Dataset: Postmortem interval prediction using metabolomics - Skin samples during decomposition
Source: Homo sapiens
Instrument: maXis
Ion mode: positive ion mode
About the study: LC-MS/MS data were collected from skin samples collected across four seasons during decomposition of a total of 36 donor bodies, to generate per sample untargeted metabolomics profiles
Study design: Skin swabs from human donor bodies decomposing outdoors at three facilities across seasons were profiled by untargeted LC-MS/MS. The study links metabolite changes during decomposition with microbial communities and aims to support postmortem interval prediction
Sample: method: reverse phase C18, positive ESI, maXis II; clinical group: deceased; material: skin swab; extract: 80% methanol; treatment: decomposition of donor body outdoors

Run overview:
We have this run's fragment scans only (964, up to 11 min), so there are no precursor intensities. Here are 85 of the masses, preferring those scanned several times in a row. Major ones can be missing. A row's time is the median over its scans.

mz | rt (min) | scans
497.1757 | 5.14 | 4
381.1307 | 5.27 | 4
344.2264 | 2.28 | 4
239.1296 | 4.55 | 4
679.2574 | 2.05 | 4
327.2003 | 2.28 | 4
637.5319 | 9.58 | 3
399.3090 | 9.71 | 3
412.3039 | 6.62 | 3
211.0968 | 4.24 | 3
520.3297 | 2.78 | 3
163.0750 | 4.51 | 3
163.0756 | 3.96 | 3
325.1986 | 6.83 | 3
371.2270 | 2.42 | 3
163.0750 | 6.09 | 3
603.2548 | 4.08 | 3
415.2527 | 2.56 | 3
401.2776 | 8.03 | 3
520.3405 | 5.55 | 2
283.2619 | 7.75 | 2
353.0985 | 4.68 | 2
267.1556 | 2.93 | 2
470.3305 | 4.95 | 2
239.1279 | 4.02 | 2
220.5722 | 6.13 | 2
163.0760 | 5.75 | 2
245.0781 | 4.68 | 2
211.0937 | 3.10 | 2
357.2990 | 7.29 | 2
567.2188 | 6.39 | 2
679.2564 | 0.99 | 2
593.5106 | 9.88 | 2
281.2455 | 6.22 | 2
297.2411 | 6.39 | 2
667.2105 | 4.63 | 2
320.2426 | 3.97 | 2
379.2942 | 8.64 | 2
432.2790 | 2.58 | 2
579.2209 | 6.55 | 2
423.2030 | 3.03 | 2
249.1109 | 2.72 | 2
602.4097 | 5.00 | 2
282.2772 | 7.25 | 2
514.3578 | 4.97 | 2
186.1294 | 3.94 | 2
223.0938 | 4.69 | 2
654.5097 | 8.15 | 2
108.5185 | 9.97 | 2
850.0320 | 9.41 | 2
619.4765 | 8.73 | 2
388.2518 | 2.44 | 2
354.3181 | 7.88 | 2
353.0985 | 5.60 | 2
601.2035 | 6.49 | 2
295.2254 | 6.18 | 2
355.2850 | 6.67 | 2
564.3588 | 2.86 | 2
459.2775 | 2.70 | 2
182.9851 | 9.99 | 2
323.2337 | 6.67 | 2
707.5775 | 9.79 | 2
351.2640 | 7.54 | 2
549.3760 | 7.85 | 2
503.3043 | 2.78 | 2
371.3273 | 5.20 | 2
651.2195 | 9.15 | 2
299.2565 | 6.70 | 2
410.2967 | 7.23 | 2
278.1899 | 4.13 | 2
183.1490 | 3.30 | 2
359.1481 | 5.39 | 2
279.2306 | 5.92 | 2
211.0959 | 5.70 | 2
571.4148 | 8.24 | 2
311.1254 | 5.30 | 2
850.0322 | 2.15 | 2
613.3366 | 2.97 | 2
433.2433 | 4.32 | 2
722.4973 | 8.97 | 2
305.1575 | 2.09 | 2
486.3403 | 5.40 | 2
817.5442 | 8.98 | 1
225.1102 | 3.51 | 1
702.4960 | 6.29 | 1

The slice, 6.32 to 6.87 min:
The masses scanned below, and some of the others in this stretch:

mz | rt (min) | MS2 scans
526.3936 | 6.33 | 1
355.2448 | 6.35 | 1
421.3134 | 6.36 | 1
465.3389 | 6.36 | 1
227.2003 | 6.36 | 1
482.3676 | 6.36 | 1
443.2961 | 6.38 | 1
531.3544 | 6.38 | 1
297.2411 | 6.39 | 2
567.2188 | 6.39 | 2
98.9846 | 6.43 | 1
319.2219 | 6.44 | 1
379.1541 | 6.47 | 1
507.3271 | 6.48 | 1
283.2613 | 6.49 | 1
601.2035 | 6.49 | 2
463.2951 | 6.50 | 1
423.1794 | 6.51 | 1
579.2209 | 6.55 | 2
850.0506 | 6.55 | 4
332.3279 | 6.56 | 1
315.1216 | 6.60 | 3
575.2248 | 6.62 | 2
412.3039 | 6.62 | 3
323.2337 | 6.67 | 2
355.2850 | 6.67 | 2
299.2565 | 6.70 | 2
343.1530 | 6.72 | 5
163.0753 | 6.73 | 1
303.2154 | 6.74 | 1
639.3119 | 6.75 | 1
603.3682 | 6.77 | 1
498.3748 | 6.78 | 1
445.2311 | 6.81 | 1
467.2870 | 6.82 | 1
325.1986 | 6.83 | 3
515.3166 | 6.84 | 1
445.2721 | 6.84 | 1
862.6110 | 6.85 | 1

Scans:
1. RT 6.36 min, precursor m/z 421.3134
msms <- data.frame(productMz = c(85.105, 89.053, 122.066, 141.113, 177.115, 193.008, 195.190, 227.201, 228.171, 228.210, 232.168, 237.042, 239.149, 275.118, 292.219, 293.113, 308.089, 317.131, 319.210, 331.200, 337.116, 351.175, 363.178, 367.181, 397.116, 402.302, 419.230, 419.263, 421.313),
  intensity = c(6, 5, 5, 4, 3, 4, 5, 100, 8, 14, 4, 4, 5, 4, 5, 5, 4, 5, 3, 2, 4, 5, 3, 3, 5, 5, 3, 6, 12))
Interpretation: Best ion formula, uncertain: C22H45O7+.
Possible structures for C22H44O7 [M+H]+ (probability):
  CCCCCCCCCCCC(=O)OCCOCCOCCOCCOCCO (0.38)
  other (0.62)
Peaks:
  227.201 = C14H27O2+
  239.149 = C10H23O6+
  421.313 = precursor

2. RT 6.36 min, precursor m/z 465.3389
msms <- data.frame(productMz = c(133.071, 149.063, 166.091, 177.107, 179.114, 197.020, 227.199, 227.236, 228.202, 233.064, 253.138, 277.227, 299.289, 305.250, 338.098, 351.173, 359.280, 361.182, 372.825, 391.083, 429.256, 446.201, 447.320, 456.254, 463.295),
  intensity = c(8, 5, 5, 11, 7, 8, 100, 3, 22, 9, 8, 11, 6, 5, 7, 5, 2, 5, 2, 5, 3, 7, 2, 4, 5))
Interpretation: Best ion formula, uncertain: C24H49O8+.
Possible structures for C24H48O8 [M+H]+ (probability):
  CCCCCCCCCCCC(=O)OCCOCCOCCOCCOCCOCCO (0.43)
  other (0.57)
Peaks:
  227.199 = C14H27O2+

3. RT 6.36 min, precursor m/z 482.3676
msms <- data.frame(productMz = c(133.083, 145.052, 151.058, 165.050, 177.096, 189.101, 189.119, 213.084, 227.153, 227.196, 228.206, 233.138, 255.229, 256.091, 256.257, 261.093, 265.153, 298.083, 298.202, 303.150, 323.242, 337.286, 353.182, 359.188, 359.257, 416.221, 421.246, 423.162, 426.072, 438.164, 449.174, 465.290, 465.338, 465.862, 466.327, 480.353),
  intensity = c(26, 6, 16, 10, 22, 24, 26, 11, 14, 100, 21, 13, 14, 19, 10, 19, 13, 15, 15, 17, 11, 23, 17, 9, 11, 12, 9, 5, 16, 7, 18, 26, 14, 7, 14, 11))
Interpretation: Ion formula C24H52NO8+; adduct and structure open. This scan alone may not settle the call. Some main peaks are unassigned, so the spectrum may be mixed.

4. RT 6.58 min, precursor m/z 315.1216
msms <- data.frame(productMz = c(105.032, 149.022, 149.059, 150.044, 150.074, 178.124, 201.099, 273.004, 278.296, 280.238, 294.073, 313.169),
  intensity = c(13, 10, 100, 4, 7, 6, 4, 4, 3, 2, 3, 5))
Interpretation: [M+H]+ of C18H18O5, probably Diethylene glycol dibenzoate, O=C(OCCOCCOC(=O)c1ccccc1)c1ccccc1.
Possible structures for C18H18O5 [M+H]+ (probability):
  Diethylene glycol dibenzoate, O=C(OCCOCCOC(=O)c1ccccc1)c1ccccc1 (0.77)
  other (0.23)
Peaks:
  105.032 = C7H5O+ benzoyl
  149.059 = C9H9O2+ (*CCOC(=O)c1ccccc1)

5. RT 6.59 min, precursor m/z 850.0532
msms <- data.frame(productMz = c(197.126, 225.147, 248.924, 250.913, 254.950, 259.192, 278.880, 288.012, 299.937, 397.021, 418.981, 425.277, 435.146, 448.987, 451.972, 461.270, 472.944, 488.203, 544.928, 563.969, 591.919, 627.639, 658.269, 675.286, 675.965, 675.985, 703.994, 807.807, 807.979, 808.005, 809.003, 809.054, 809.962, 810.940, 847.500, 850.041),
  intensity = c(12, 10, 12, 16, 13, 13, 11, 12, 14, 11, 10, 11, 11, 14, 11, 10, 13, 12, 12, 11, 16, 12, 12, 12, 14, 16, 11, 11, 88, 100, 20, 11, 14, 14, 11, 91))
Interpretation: Precursor loses C3H6 to 808.005, C6H10O4 to 703.994.

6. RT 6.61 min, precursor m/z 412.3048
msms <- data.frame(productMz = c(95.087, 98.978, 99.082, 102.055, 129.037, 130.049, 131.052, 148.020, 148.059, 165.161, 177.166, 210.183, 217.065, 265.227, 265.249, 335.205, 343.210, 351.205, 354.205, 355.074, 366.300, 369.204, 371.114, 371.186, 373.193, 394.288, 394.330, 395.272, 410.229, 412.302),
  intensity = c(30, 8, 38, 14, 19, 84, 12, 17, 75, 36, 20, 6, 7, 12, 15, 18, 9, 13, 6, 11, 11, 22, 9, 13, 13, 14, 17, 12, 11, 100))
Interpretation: C23H42NO5+; most likely C23H41NO5 as [M+H]+. No structure assigned.

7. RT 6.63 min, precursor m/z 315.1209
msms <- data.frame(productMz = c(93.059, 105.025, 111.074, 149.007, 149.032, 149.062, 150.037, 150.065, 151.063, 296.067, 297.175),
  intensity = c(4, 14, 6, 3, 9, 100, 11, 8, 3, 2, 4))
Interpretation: [M+H]+ of C18H18O5, probably Diethylene glycol dibenzoate, O=C(OCCOCCOC(=O)c1ccccc1)c1ccccc1. This scan alone may not settle the call.
Possible structures for C18H18O5 [M+H]+ (probability):
  Diethylene glycol dibenzoate, O=C(OCCOCCOC(=O)c1ccccc1)c1ccccc1 (0.87)
  other (0.13)
Peaks:
  149.062 = C9H9O2+ (*CCOC(=O)c1ccccc1)

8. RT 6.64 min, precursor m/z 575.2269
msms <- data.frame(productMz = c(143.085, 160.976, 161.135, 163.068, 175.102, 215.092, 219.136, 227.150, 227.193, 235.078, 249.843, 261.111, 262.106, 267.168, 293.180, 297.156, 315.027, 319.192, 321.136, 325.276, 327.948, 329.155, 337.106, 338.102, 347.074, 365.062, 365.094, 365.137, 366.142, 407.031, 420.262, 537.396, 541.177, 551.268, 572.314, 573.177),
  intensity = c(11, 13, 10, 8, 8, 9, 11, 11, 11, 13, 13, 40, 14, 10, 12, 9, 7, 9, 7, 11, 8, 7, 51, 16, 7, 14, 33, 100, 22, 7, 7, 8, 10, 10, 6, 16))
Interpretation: C31H36NaO9+; most likely C31H36O9 as [M+Na]+. No structure assigned. This scan alone may not settle the call.
Peaks:
  143.085 = C11H11+
  215.092 = C10H15O5+
  297.156 = C12H25O8+
  319.192 = C19H27O4+
  321.136 = C17H21O6+

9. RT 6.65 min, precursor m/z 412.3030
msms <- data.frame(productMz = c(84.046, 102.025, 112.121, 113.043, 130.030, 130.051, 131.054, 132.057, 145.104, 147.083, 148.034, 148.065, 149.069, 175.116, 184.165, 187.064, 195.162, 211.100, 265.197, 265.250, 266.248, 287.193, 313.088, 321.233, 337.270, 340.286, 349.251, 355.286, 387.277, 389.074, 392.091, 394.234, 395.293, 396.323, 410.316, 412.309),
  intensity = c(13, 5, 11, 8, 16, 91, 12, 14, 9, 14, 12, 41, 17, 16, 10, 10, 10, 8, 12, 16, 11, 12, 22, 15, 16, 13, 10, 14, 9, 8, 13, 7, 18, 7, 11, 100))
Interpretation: C23H42NO5+; most likely C23H41NO5 as [M+H]+. No structure assigned.
Peaks:
  84.046 = C4H6NO+
  130.051 = C5H8NO3+
  265.197 = C20H25+
  265.250 = C18H33O+
  266.248 = C17H32NO+
  337.270 = C21H37O3+ (loss of C2H5NO2)
  340.286 = C20H38NO3+ (loss of C3H4O2)
  355.286 = C21H39O4+ (loss of C2H3NO)
  412.309 = precursor

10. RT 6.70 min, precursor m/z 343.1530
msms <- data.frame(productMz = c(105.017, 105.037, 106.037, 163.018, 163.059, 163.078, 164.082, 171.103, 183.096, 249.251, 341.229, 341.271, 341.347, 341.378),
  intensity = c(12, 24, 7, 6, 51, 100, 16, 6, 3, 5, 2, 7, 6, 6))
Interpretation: Ion formula C20H23O5+; adduct and structure open. This scan alone may not settle the call. Some main peaks are unassigned, so the spectrum may be mixed.

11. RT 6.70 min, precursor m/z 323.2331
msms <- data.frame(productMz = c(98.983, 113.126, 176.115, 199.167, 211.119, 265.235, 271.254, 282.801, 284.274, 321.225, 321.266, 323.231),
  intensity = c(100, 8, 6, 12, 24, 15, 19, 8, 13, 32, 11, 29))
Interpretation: C16H36O4P+; most likely C16H35O4P as [M+H]+. No structure assigned.

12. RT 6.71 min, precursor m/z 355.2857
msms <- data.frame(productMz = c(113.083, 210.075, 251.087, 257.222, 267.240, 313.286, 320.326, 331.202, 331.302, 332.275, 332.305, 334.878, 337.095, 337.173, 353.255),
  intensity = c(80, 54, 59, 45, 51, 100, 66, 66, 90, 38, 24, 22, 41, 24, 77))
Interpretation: Best ion formula, uncertain: C21H39O4+. This scan alone may not settle the call. Some main peaks are unassigned, so the spectrum may be mixed.

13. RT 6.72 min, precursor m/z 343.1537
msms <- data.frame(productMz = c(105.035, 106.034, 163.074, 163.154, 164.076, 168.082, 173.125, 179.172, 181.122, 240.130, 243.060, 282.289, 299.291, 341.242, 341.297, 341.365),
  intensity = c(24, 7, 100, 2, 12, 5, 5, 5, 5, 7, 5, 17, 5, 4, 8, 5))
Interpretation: [M+H]+ of C20H22O5, probably Di(propylene glycol) dibenzoate, CC(COCC(C)OC(=O)c1ccccc1)OC(=O)c1ccccc1. This scan alone may not settle the call.
Possible structures for C20H22O5 [M+H]+ (probability):
  Di(propylene glycol) dibenzoate, CC(COCC(C)OC(=O)c1ccccc1)OC(=O)c1ccccc1 (0.77)
  2-(2-benzoyloxypropoxy)propyl benzoate, CC(COC(=O)c1ccccc1)OCC(C)OC(=O)c1ccccc1 (0.05)
  other (0.18)
Peaks:
  105.035 = C7H5O+ benzoyl
  163.074 = C10H11O2+ (*CC(C)OC(=O)c1ccccc1)
  181.122 = C11H17O2+

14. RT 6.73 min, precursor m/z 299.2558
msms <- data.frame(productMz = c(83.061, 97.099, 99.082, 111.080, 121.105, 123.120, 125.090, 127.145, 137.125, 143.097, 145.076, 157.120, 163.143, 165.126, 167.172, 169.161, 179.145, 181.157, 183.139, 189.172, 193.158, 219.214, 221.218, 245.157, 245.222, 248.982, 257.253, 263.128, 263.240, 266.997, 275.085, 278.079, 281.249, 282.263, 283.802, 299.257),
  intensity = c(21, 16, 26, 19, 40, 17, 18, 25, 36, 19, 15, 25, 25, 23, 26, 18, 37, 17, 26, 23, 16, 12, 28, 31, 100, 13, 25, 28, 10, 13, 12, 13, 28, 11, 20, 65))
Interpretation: Ion formula C18H35O3+; adduct and structure open. This scan alone may not settle the call. Some main peaks are unassigned, so the spectrum may be mixed.

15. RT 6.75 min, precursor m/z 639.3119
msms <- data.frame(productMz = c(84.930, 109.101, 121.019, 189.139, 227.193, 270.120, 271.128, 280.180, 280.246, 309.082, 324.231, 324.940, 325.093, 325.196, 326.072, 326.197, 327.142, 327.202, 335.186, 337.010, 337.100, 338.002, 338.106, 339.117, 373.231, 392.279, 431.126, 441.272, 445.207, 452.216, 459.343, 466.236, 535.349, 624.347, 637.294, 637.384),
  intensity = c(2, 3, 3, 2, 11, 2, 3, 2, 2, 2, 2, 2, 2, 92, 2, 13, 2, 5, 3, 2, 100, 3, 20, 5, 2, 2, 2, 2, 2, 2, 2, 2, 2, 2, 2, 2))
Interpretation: Tentative formulas, best first: C29H52O13P+ 0.11.

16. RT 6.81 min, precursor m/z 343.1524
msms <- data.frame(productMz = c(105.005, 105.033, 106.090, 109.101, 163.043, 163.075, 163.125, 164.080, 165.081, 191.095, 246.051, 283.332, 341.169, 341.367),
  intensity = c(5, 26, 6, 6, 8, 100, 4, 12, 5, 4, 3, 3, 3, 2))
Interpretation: Likely Di(propylene glycol) dibenzoate, CC(COCC(C)OC(=O)c1ccccc1)OC(=O)c1ccccc1 or a close isomer (C20H22O5, [M+H]+). This scan alone may not settle the call.
Possible structures for C20H22O5 [M+H]+ (probability):
  Di(propylene glycol) dibenzoate, CC(COCC(C)OC(=O)c1ccccc1)OC(=O)c1ccccc1 (0.42)
  2-(2-benzoyloxypropoxy)propyl benzoate, CC(COC(=O)c1ccccc1)OCC(C)OC(=O)c1ccccc1 (0.06)
  3-(3-benzoyloxypropoxy)propyl benzoate, O=C(OCCCOCCCOC(=O)c1ccccc1)c1ccccc1 (0.04)
  other (0.48)
Peaks:
  105.033 = C7H5O+
  109.101 = C8H13+
  163.075 = C10H11O2+

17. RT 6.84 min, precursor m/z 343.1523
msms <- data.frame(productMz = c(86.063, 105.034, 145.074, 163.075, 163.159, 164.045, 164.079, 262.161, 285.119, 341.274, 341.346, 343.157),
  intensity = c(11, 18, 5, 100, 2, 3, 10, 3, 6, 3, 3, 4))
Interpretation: [M+H]+ of C20H22O5; best candidate, uncertain: Di(propylene glycol) dibenzoate, CC(COCC(C)OC(=O)c1ccccc1)OC(=O)c1ccccc1. This scan alone may not settle the call.
Possible structures for C20H22O5 [M+H]+ (probability):
  Di(propylene glycol) dibenzoate, CC(COCC(C)OC(=O)c1ccccc1)OC(=O)c1ccccc1 (0.50)
  2-(2-benzoyloxypropoxy)propyl benzoate, CC(COC(=O)c1ccccc1)OCC(C)OC(=O)c1ccccc1 (0.06)
  3-(3-benzoyloxypropoxy)propyl benzoate, O=C(OCCCOCCCOC(=O)c1ccccc1)c1ccccc1 (0.05)
  other (0.39)
Peaks:
  105.034 = C7H5O+
  163.075 = C10H11O2+
  343.157 = precursor

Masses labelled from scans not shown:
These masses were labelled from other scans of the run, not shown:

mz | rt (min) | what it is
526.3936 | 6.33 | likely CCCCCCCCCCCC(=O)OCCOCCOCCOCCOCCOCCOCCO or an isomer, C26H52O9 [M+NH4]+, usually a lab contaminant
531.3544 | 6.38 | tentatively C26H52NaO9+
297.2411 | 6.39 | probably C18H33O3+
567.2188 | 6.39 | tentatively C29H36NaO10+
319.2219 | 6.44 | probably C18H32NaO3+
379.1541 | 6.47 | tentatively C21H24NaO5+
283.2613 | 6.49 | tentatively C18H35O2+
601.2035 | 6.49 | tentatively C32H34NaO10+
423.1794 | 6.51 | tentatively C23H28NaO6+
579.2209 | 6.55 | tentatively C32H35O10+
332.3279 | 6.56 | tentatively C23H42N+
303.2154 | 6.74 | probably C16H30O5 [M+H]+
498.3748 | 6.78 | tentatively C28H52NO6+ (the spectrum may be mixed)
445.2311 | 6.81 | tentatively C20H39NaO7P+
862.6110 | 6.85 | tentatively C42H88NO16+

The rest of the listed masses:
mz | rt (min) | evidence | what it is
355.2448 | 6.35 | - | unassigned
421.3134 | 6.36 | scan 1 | tentatively C22H45O7+
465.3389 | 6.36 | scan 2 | tentatively C24H49O8+
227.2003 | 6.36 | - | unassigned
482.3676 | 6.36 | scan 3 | probably C24H52NO8+ (the spectrum may be mixed)
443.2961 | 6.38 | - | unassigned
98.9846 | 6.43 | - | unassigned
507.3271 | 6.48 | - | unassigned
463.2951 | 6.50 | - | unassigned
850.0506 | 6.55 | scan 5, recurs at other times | unassigned (perhaps background, or a peak's tail)
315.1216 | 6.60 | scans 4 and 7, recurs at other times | likely Diethylene glycol dibenzoate, C18H18O5 [M+H]+, usually a lab contaminant (perhaps background, or a peak's tail)
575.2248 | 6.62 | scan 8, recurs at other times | probably C31H36O9 [M+Na]+ (perhaps background, or a peak's tail)
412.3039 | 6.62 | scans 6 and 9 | probably C23H41NO5 [M+H]+
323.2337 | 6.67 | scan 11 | probably C16H35O4P [M+H]+
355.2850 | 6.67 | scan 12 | tentatively C21H39O4+ (the spectrum may be mixed)
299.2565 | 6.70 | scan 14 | probably C18H35O3+ (the spectrum may be mixed)
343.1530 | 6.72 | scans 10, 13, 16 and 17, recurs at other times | likely Di(propylene glycol) dibenzoate, C20H22O5 [M+H]+, usually a lab contaminant (perhaps background, or a peak's tail)
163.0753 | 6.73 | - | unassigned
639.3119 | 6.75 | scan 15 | unassigned
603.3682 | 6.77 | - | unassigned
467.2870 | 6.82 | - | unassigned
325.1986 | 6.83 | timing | probably [M+Na]+ of the molecule that gives 303.2154 (C16H30O5)
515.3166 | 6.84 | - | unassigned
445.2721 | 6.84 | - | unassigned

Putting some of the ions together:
- At 6.74 min, 2 masses probably come from one molecule, C16H30O5: 303.2154 [M+H]+ and 325.1986 [M+Na]+.